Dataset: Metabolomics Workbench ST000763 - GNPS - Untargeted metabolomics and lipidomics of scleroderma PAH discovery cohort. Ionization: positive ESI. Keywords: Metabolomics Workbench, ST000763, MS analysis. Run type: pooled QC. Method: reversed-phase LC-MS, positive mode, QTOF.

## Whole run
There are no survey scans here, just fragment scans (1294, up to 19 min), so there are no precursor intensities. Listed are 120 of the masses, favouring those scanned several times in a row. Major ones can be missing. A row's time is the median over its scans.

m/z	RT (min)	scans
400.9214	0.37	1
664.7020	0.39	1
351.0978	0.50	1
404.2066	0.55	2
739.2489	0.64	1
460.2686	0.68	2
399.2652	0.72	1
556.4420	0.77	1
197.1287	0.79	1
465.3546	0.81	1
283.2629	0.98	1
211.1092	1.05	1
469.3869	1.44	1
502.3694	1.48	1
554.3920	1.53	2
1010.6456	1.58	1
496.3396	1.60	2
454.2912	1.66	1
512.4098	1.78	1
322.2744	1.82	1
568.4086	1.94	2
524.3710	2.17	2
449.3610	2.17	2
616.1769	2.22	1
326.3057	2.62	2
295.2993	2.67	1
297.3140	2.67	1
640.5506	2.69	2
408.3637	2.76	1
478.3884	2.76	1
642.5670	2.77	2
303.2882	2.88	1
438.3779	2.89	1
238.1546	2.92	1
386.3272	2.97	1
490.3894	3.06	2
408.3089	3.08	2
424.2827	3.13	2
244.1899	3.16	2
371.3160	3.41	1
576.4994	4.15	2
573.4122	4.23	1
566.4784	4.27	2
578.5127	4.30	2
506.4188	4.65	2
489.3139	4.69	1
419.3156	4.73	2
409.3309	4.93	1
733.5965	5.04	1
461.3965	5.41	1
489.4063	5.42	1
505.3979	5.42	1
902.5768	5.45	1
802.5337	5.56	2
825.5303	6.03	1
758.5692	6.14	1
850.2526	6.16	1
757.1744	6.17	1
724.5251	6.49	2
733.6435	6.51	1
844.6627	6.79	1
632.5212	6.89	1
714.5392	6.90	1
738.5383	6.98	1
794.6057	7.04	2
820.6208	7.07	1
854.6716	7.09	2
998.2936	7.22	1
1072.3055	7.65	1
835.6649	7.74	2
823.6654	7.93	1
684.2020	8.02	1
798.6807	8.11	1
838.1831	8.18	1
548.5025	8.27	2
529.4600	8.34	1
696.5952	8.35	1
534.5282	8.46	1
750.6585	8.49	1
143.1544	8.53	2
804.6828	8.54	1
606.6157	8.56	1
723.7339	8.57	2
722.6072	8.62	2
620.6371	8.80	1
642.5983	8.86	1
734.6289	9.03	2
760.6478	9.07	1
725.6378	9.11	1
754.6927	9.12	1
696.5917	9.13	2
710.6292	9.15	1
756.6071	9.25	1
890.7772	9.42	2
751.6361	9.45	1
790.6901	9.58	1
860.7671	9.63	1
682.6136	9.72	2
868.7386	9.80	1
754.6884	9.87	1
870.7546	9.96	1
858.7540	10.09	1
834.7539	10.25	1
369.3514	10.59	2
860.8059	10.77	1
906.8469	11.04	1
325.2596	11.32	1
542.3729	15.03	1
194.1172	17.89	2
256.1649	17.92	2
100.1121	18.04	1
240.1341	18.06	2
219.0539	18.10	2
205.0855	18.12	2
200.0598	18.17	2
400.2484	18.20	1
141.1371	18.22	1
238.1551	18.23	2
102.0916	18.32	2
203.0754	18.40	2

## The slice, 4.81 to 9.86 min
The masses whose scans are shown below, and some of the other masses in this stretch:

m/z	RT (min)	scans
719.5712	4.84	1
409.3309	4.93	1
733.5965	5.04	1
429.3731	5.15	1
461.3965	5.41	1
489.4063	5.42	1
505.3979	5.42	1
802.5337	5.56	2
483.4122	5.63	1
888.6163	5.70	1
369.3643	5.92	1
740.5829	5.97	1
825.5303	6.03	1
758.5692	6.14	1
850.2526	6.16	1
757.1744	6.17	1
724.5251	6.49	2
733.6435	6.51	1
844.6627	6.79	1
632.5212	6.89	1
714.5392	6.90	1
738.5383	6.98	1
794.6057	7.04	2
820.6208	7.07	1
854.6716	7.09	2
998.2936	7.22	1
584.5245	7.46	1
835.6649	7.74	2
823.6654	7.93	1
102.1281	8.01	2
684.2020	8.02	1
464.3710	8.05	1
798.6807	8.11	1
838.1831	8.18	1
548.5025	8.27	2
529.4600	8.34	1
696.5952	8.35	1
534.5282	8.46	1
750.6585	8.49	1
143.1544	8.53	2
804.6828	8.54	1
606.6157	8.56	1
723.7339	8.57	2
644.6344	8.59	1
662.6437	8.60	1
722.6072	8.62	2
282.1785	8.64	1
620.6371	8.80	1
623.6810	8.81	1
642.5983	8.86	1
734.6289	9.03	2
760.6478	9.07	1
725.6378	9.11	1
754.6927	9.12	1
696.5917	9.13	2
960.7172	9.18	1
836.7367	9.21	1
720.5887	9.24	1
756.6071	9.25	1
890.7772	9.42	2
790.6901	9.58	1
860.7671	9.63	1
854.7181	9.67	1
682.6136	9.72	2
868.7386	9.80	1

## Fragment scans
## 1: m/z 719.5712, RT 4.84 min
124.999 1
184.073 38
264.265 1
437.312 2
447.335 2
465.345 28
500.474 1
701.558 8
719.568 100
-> Ion formula probably C39H80N2O7P+. A better scan would help confirm this.

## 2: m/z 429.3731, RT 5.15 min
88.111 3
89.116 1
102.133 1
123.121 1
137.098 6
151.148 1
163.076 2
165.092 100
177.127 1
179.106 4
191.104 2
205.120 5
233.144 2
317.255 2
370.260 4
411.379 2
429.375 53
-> Ion formula C29H49O2+; adduct and structure open. A better scan would help confirm this. Estimated probability 0.96.
Peaks: m/z 165.092 C10H13O2+ | m/z 429.375 precursor

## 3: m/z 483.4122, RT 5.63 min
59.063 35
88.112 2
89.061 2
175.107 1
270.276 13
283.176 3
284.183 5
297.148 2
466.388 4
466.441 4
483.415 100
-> Neutral losses: NH3 to 466.388. Fragments with one fitting formula: 89.061 C4H9O2+, 88.112 C5H14N+. Formula: undetermined. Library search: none.

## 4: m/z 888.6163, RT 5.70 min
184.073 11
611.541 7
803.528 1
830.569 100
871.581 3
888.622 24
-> Ion formula probably C51H87NO9P+. Another ion of the same compound would help confirm this. Estimated probability 0.54.
Peaks: m/z 184.073 C5H15NO4P+ | m/z 611.541 C41H71O3+ | m/z 830.569 C48H81NO8P+ (loss of C3H6O) | m/z 888.622 precursor

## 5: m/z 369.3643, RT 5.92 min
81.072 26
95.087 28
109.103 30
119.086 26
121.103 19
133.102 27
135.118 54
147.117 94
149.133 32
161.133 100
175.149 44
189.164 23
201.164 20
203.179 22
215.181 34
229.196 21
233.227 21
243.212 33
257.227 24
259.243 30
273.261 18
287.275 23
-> Fragments with one fitting formula: 161.133 C12H17+, 149.133 C11H17+, 147.117 C11H15+, 135.118 C10H15+, 133.102 C10H13+, 121.103 C9H13+, 119.086 C9H11+, 109.103 C8H13+. Formula: undetermined. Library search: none.

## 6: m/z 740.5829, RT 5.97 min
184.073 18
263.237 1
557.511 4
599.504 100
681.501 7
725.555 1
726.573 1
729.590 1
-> Candidate ion formulas, none certain: C46H78NO6+, score 0.49. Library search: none.

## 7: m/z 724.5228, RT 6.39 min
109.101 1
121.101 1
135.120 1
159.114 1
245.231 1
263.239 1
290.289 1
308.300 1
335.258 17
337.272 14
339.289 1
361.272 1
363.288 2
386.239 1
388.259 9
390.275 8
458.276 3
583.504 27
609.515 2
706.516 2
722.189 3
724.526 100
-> Ion formula probably C41H75NO7P+. A better scan would help confirm this. Estimated probability 0.64.
Peaks: m/z 335.258 C21H35O3+ | m/z 339.289 C21H39O3+ | m/z 706.516 C41H73NO6P+ (loss of H2O) | m/z 724.526 precursor

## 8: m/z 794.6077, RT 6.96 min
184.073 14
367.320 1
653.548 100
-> A weak lead: PC O-38:5, C46H84NO7P, [M+H]+. Estimated probability 0.50.
Peaks: m/z 184.073 C5H15NO4P+

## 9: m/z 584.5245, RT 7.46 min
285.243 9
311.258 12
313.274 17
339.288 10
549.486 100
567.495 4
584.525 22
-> Ion formula probably C35H70NO5+. This spectrum alone may not be enough to confirm it.

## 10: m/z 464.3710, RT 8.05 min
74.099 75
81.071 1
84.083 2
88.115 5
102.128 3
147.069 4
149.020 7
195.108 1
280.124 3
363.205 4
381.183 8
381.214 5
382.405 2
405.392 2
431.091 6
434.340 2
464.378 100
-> Ion formula probably C28H50NO4+. A better scan would help confirm this.

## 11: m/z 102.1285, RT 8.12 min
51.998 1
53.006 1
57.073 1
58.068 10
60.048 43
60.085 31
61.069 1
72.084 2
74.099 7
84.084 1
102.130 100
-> Ion formula probably C6H16N+.

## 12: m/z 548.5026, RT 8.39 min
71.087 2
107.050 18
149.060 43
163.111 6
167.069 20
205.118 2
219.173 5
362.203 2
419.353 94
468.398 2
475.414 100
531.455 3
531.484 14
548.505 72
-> Likely Irganox 1076, CCCCCCCCCCCCCCCCCCOC(=O)CCc1cc(C(C)(C)C)c(O)c(C(C)(C)C)c1 or a close isomer (C35H62O3, [M+NH4]+). Estimated probability 0.87.
Peaks: m/z 107.050 C7H7O+ | m/z 149.060 C9H9O2+ | m/z 419.353 C27H47O3+ | m/z 475.414 C31H55O3+ (loss of C4H11N) | m/z 548.505 precursor
Candidates for C35H62O3 [M+NH4]+, with the chance of each: 39% Irganox 1076, CCCCCCCCCCCCCCCCCCOC(=O)CCc1cc(C(C)(C)C)c(O)c(C(C)(C)C)c1 | 3% octadecyl 3-(2,3-ditert-butyl-4-hydroxyphenyl)propanoate, CCCCCCCCCCCCCCCCCCOC(=O)CCc1ccc(O)c(C(C)(C)C)c1C(C)(C)C | 58% other

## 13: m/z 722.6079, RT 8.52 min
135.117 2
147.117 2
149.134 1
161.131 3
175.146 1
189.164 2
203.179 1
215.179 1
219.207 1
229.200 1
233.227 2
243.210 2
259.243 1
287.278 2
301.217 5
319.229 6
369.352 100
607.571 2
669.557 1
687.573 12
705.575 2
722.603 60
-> Neutral losses: H2O + NH3 to 687.573. Candidate ion formulas, none certain: C47H80NO4+, score 0.63. Under C47H80NO4+: fragment formulas: 687.573 C47H75O3+, 369.352 C27H45+, 319.229 C20H31O3+, 301.217 C20H29O2+. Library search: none.

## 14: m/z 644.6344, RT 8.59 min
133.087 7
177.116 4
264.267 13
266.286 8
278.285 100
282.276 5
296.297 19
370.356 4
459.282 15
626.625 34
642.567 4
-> Ion formula probably C43H82NO2+. A better scan would help confirm this. Estimated probability 0.83.
Peaks: m/z 266.286 C18H36N+ | m/z 278.285 C19H36N+ | m/z 296.297 C19H38NO+ | m/z 626.625 C43H80NO+ (loss of H2O)

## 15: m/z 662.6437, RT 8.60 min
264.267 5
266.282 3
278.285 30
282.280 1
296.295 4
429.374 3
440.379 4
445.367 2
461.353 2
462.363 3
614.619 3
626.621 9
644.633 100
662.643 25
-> A weak lead: Cer 43:2;O2, C43H83NO3, [M+H]+. Estimated probability 0.59.
Peaks: m/z 278.285 C19H36N+ | m/z 296.295 C19H38NO+ | m/z 644.633 C43H82NO2+ (loss of H2O) | m/z 662.643 precursor

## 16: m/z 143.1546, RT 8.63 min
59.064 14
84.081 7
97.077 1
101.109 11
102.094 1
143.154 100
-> Ion formula probably C8H19N2+. A better scan would help confirm this.

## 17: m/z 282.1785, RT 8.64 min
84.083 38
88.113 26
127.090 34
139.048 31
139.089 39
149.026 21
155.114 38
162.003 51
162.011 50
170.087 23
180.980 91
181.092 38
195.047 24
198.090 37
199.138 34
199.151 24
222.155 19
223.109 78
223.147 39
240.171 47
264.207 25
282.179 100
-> Fragments with one fitting formula: 88.113 C5H14N+. Formula: undetermined. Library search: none.

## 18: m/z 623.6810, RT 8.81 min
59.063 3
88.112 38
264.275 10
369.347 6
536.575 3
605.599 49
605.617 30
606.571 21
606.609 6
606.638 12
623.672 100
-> Reads as inorganic or metal-containing ion. Estimated probability 0.65.

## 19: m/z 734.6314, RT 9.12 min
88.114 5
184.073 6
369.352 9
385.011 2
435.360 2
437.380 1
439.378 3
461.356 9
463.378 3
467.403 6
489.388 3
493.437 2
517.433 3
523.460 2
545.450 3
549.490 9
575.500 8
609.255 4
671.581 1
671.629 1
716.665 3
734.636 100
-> Formula: undetermined. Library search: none.

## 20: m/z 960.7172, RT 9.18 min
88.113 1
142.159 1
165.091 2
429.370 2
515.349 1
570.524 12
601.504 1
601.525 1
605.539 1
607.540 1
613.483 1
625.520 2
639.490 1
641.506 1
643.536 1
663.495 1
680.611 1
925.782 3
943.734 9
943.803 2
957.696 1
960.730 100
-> Fragments with one fitting formula: 142.159 C9H20N+, 88.113 C5H14N+. Formula: undetermined. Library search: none.

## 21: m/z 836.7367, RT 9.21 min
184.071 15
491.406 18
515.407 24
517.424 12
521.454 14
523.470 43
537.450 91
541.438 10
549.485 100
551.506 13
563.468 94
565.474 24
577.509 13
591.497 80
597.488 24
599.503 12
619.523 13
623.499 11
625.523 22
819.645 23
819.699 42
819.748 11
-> Ion formula probably C51H98NO7+. A better scan would help confirm this.

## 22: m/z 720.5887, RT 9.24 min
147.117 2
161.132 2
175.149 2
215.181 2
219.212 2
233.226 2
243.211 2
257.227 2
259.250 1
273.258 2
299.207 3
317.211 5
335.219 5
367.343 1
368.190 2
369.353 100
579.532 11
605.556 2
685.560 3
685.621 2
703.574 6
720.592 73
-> [M+NH4]+ of C47H74O4; best candidate, uncertain: CCCCCC(O)C=CC1C(=O)C=CC1CC=CCCCC(=O)OC1CCC2(C)C(=CCC3C2CCC2(C)C(C(C)CCCC(C)C)CCC32)C1. Estimated probability 0.61.
Peaks: m/z 317.211 C20H29O3+ | m/z 369.353 C27H45+ | m/z 720.592 precursor
Candidates for C47H74O4 [M+NH4]+, with the chance of each: 61% CCCCCC(O)C=CC1C(=O)C=CC1CC=CCCCC(=O)OC1CCC2(C)C(=CCC3C2CCC2(C)C(C(C)CCCC(C)C)CCC32)C1 | 39% other

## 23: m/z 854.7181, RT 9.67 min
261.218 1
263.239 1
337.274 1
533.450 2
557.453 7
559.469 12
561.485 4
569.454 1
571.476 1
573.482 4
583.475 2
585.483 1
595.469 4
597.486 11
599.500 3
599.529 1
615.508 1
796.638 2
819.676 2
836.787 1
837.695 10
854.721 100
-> Ion formula probably C54H96NO6+. A better scan would help confirm this.

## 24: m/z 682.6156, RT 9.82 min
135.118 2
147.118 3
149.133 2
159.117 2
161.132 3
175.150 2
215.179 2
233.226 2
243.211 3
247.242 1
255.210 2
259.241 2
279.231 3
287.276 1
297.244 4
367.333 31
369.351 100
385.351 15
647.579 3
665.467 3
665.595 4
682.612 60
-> Probably CE 18:2;O, C45H76O3, as [M+NH4]+. A better scan would help confirm this. Estimated probability 0.84.
Peaks: m/z 297.244 C18H33O3+ | m/z 369.351 C27H45+ | m/z 682.612 precursor

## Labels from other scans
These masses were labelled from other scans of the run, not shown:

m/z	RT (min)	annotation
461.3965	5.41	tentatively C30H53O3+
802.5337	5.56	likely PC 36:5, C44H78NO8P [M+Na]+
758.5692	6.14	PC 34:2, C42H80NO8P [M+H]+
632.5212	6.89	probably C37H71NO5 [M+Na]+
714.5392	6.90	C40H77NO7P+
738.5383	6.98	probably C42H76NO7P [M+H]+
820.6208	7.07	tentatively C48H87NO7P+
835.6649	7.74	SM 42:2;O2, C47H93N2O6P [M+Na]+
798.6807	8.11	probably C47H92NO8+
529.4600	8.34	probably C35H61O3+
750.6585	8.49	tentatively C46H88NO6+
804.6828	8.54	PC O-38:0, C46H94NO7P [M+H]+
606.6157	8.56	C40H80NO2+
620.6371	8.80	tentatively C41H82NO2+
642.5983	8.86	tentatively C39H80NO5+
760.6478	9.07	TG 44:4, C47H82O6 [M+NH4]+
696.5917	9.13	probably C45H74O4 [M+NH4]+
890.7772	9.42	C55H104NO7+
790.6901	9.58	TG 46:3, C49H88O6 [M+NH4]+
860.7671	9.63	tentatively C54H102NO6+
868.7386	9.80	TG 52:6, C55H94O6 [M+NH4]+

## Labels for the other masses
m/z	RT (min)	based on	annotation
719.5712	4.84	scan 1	tentatively C39H80N2O7P+
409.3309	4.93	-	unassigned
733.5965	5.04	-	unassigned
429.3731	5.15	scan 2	probably C29H49O2+
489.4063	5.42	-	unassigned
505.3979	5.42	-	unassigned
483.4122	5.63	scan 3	unassigned
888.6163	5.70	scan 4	tentatively C51H87NO9P+
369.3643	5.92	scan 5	unassigned
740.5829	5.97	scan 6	unassigned
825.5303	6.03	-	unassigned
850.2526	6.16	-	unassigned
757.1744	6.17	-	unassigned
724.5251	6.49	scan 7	tentatively C41H75NO7P+
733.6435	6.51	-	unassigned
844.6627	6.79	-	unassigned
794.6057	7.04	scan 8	tentatively PC O-38:5, C46H84NO7P [M+H]+
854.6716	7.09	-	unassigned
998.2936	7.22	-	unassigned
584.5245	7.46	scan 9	tentatively C35H70NO5+
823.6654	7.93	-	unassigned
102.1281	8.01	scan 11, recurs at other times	tentatively C6H16N+ (perhaps background, or a peak's tail)
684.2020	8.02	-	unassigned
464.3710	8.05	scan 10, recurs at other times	tentatively C28H50NO4+ (perhaps background, or a peak's tail)
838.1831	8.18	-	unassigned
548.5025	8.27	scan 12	likely Irganox 1076 or an isomer, C35H62O3 [M+NH4]+, usually a lab contaminant
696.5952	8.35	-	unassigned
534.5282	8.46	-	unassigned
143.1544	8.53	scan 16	tentatively C8H19N2+
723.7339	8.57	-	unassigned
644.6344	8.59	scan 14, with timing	probably [M+H-H2O]+ of the molecule that gives 662.6437 (tentatively Cer 43:2;O2)
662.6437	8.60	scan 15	tentatively Cer 43:2;O2, C43H83NO3 [M+H]+
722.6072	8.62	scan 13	unassigned
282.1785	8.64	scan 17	unassigned
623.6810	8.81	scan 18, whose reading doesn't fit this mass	unassigned
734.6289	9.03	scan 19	unassigned
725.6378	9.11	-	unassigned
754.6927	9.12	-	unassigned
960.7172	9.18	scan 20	unassigned
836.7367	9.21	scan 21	tentatively C51H98NO7+
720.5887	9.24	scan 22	tentatively CCCCCC(O)C=CC1C(=O)C=CC1CC=CCCCC(=O)OC1CCC2(C)C(=CCC3C2CCC2(C)C(C(C)CCCC(C)C)CCC32)C1, C47H74O4 [M+NH4]+
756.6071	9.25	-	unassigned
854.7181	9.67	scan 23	tentatively C54H96NO6+
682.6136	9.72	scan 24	likely CE 18:2;O, C45H76O3 [M+NH4]+

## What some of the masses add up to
- At 8.60 min, 2 masses probably come from one molecule, tentatively Cer 43:2;O2 (C43H83NO3): 662.6437 [M+H]+ and 644.6344 [M+H-H2O]+.